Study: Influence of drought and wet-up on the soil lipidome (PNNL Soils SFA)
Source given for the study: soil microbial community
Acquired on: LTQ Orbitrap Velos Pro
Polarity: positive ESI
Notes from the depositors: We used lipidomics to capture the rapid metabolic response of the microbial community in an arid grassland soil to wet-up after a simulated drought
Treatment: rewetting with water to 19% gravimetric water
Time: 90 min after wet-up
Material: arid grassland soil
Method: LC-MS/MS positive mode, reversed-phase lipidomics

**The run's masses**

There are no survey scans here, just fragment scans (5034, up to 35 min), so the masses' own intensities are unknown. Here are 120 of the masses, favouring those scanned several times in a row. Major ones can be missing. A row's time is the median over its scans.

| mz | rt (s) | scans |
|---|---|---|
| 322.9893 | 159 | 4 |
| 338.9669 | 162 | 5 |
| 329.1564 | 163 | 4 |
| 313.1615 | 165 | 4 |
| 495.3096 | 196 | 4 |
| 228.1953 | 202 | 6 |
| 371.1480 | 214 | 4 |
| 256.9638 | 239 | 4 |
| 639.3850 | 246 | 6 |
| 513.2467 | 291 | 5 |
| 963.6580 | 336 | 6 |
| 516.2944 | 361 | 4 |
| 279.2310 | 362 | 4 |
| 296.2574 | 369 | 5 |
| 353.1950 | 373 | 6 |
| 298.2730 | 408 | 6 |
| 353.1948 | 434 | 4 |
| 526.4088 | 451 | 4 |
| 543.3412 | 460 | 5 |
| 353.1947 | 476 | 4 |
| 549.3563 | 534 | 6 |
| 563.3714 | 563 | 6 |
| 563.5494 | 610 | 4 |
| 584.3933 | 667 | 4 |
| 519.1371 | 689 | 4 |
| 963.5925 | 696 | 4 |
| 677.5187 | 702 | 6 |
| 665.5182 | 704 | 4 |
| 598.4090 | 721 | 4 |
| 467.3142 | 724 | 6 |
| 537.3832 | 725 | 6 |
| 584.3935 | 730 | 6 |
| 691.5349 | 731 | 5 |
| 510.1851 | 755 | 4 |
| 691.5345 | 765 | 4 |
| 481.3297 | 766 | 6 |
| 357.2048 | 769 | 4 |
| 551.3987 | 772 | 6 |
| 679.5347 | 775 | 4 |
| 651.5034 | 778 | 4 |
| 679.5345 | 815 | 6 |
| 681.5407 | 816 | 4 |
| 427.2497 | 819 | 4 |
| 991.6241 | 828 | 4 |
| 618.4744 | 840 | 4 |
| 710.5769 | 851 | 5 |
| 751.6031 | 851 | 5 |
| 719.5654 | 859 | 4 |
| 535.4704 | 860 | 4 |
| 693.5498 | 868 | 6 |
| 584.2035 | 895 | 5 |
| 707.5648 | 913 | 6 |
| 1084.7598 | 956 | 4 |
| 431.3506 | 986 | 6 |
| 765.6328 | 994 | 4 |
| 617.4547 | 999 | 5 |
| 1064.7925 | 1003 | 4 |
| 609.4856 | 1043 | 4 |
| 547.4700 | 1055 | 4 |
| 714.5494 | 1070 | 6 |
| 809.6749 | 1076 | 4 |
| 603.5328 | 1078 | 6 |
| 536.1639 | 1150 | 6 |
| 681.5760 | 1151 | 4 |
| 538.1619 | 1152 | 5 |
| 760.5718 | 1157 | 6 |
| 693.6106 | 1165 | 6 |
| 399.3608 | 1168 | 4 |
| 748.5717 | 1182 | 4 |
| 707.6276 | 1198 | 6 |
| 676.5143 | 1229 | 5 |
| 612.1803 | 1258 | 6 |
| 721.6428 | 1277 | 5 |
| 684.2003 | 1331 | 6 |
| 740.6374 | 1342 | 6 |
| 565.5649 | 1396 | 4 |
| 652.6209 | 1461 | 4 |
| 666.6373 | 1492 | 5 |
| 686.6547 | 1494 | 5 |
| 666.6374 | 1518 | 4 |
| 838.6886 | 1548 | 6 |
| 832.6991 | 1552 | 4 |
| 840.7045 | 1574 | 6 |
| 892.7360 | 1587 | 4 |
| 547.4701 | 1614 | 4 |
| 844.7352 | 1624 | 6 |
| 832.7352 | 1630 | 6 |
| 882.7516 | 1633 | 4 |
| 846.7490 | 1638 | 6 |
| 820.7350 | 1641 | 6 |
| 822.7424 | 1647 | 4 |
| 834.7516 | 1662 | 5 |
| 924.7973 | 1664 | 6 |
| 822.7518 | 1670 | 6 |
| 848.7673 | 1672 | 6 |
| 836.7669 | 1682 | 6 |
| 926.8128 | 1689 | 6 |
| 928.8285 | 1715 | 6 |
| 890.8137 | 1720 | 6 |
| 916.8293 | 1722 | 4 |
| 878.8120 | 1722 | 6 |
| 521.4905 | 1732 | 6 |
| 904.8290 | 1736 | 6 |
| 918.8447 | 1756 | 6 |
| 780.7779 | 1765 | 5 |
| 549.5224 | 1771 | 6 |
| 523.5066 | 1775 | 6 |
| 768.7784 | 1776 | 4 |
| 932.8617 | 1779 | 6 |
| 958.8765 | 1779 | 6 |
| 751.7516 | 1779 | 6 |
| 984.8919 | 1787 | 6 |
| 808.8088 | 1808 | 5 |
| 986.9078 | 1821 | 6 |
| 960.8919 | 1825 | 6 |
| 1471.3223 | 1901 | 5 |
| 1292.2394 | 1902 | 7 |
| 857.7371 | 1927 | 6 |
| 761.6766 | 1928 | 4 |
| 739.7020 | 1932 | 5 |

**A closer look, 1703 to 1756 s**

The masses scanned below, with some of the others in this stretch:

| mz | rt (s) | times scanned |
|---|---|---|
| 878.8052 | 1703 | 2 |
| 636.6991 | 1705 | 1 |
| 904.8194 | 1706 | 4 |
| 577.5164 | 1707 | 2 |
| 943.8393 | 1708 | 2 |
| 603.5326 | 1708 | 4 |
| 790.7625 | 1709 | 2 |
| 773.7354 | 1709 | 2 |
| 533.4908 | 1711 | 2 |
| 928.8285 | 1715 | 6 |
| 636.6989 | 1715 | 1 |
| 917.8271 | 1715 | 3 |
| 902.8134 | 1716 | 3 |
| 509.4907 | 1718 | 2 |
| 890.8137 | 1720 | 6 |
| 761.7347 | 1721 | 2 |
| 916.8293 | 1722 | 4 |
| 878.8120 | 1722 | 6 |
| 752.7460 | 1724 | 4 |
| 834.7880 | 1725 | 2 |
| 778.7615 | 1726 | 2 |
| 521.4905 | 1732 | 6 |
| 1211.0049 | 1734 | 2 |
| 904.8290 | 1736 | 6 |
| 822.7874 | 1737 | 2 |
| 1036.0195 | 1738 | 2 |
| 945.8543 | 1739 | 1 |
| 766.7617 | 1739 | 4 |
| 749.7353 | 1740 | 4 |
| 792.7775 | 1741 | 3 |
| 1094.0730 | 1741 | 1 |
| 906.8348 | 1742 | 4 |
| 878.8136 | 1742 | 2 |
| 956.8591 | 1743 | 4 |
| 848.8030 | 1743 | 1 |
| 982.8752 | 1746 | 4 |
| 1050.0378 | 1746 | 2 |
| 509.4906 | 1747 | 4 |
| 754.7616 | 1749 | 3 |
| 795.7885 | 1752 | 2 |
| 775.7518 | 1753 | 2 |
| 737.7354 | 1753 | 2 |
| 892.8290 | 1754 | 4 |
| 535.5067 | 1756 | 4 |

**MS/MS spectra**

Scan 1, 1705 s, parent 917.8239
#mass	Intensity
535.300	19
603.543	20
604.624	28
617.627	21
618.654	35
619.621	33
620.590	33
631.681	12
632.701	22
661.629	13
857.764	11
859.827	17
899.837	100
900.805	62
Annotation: Ion formula C57H109N2O6+; adduct and structure open. This ion alone may not settle the call.

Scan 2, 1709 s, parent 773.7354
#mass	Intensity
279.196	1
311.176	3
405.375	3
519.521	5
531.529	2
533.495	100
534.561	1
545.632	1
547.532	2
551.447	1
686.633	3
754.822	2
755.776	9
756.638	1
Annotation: Tentative composition C51H97O4+. This ion alone may not settle the call.

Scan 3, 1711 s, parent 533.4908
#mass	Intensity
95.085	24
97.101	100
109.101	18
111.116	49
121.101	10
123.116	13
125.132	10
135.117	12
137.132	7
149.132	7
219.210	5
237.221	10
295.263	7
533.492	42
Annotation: Tentative composition C35H65O3+. Estimated probability 0.71.
Peak assignments:
- 95.085: C7H11+
- 97.101: C7H13+
- 109.101: C8H13+
- 111.116: C8H15+
- 121.101: C9H13+
- 123.116: C9H15+
- 125.132: C9H17+
- 135.117: C10H15+
- 137.132: C10H17+
- 149.132: C11H17+
- 219.210: C16H27+
- 237.221: C16H29O+
- 295.263: C19H35O2+
- 533.492: C35H65O3+ (precursor)

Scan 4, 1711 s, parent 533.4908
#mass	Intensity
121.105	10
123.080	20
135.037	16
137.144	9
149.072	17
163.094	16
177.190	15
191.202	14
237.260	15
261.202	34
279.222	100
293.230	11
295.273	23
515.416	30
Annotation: Tentative composition C35H65O3+. A better scan would help confirm this. Some main peaks are unassigned, so the spectrum may be mixed.

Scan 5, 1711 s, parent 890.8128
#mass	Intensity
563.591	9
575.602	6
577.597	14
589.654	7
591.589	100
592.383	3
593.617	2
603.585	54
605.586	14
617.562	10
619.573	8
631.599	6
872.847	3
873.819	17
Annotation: Tentative composition C56H108NO6+. A better scan would help confirm this.

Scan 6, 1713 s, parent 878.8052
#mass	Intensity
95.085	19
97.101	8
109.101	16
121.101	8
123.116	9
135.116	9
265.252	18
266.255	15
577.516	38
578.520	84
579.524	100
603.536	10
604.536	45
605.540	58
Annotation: Tentative composition C55H106NO6+. The selected precursor is its M+2 isotope peak.

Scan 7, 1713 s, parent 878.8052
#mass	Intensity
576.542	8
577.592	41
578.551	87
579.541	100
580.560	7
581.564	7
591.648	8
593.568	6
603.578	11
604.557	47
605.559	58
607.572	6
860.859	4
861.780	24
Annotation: Tentative composition C55H106NO6+. The selected precursor is its M+2 isotope peak.

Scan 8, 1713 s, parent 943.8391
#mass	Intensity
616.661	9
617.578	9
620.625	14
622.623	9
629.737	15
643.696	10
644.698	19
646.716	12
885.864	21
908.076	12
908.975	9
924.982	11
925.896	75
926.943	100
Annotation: Tentative composition C59H111N2O6+. This ion alone may not settle the call.

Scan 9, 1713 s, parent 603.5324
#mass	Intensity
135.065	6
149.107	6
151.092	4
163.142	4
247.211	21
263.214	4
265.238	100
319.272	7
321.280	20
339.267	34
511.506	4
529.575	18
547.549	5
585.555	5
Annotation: Tentative composition C39H71O4+.

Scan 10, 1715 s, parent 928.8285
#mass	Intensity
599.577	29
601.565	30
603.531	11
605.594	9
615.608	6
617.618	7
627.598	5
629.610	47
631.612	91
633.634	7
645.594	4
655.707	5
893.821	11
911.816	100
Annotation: Tentative composition C59H110NO6+.

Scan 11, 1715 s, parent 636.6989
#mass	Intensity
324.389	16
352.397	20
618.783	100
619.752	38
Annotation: Likely inorganic or metal-containing ion. Estimated probability 0.80.

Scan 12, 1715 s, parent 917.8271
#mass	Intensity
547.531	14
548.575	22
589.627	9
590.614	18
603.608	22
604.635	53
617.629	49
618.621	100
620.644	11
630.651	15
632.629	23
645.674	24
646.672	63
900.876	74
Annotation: Tentative composition C57H109N2O6+. This ion alone may not settle the call.

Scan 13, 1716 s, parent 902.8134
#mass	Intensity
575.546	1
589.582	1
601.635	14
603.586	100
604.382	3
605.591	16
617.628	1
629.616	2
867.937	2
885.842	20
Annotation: Tentative composition C57H108NO6+.

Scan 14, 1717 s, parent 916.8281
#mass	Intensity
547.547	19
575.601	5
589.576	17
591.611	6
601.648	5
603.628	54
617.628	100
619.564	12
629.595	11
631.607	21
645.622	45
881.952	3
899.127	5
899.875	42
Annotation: Tentative composition C58H110NO6+.

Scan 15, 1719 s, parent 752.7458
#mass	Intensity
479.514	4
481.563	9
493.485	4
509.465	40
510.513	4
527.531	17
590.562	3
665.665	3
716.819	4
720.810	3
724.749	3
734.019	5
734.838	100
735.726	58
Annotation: Tentative composition C48H98NO4+. A better scan would help confirm this.

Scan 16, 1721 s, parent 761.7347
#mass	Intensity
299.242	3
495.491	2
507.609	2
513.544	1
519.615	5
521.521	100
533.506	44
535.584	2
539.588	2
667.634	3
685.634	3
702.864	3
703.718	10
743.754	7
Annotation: Tentative composition C50H97O4+. A better scan would help confirm this. Some main peaks are unassigned, so the spectrum may be mixed.

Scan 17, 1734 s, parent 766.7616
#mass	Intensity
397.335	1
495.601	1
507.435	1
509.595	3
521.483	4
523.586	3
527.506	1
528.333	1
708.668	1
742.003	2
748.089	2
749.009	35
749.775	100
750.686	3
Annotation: Tentative composition C49H100NO4+. A better scan would help confirm this. Some main peaks are unassigned, so the spectrum may be mixed.

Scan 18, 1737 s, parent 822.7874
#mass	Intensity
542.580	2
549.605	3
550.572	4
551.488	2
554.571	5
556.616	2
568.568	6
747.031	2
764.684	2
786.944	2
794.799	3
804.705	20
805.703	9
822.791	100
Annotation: Tentative composition C52H104NO5+. A better scan would help confirm this.

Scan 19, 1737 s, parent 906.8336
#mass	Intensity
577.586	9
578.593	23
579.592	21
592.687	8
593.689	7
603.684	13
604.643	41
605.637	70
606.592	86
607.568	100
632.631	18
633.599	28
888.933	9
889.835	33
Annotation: Tentative composition C57H110NO6+. The selected precursor is its M+2 isotope peak.

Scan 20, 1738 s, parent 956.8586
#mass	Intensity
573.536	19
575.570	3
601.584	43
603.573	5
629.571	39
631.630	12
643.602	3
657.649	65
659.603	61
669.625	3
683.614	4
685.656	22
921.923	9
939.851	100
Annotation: Ion formula C61H114NO6+; adduct and structure open.

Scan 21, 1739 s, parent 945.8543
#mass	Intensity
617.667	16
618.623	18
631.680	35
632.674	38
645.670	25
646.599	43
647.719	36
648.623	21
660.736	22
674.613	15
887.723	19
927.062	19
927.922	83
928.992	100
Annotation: Tentative composition C59H113N2O6+. This ion alone may not settle the call.

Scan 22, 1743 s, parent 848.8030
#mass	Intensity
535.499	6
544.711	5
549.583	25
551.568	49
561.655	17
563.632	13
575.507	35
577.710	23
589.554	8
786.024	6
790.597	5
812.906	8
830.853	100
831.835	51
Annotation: Tentative composition C54H106NO5+. A better scan would help confirm this.

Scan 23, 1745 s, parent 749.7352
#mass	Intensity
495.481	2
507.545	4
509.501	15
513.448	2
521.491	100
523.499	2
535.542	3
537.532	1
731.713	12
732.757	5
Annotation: Tentative composition C49H97O4+. A better scan would help confirm this. Estimated probability 0.75.
Peak assignments:
- 521.491: C34H65O3+

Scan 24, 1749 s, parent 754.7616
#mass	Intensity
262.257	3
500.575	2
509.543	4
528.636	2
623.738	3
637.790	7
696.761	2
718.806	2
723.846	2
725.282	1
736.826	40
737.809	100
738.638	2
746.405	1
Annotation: Tentative composition C48H100NO4+. A better scan would help confirm this.

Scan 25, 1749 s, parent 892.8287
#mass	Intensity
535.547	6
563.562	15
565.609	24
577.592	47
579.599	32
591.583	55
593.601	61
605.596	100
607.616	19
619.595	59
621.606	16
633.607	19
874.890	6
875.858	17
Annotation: Tentative composition C56H110NO6+.

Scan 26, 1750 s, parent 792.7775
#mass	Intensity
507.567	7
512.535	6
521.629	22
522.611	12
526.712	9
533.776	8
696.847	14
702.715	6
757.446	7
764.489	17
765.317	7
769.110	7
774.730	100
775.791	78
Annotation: Tentative composition C51H102NO4+. A better scan would help confirm this.

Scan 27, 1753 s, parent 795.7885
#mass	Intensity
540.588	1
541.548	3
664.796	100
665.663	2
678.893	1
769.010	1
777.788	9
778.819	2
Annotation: Tentative composition C50H103N2O4+. This ion alone may not settle the call. Some main peaks are unassigned, so the spectrum may be mixed.

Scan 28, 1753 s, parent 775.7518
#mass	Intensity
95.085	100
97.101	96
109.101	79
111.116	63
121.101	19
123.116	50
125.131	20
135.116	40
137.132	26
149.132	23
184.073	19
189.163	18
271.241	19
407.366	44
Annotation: Tentative composition C51H99O4+. This ion alone may not settle the call. Estimated probability 0.58.
Peak assignments:
- 95.085: C7H11+
- 97.101: C7H13+
- 109.101: C8H13+
- 111.116: C8H15+
- 121.101: C9H13+
- 123.116: C9H15+
- 125.131: C9H17+
- 135.116: C10H15+
- 137.132: C10H17+
- 149.132: C11H17+
- 189.163: C14H21+
- 271.241: C20H31+
- 407.366: C30H47+

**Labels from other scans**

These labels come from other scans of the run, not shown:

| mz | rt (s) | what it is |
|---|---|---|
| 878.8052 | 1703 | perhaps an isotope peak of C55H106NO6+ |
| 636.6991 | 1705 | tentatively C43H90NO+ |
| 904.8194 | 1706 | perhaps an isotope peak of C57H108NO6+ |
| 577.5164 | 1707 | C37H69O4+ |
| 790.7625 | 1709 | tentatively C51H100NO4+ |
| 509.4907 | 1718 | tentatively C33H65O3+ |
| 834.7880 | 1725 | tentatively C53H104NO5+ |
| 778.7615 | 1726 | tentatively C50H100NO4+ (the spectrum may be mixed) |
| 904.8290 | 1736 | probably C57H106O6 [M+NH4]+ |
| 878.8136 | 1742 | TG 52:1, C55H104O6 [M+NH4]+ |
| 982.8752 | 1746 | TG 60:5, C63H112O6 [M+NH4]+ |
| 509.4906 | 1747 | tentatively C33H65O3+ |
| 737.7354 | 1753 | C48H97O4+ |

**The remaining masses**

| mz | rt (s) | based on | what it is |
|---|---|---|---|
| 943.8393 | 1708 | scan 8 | tentatively C59H111N2O6+ |
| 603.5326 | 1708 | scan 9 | tentatively C39H71O4+ |
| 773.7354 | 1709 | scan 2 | tentatively C51H97O4+ |
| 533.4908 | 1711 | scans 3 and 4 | tentatively C35H65O3+ |
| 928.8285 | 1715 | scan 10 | tentatively C59H110NO6+ |
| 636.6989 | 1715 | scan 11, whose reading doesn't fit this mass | unassigned |
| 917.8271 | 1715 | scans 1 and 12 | probably C57H109N2O6+ |
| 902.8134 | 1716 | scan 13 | tentatively C57H108NO6+ |
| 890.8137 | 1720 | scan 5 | tentatively C56H108NO6+ |
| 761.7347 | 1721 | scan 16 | tentatively C50H97O4+ (the spectrum may be mixed) |
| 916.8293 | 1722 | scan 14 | tentatively C58H110NO6+ |
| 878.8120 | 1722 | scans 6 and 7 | perhaps an isotope peak of C55H106NO6+ |
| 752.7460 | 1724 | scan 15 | tentatively C48H98NO4+ |
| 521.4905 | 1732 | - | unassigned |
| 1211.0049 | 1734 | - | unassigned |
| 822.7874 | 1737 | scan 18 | tentatively C52H104NO5+ |
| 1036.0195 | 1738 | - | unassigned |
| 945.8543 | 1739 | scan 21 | tentatively C59H113N2O6+ |
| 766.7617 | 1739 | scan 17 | tentatively C49H100NO4+ (the spectrum may be mixed) |
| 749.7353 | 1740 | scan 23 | tentatively C49H97O4+ |
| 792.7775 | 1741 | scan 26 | tentatively C51H102NO4+ |
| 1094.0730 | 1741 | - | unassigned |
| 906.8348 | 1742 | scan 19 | perhaps an isotope peak of C57H110NO6+ |
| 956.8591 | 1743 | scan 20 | probably C61H114NO6+ |
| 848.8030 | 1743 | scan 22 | tentatively C54H106NO5+ |
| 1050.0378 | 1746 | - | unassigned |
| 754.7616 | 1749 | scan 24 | tentatively C48H100NO4+ |
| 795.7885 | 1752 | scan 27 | tentatively C50H103N2O4+ (the spectrum may be mixed) |
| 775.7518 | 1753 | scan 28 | tentatively C51H99O4+ |
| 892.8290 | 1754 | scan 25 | tentatively C56H110NO6+ |
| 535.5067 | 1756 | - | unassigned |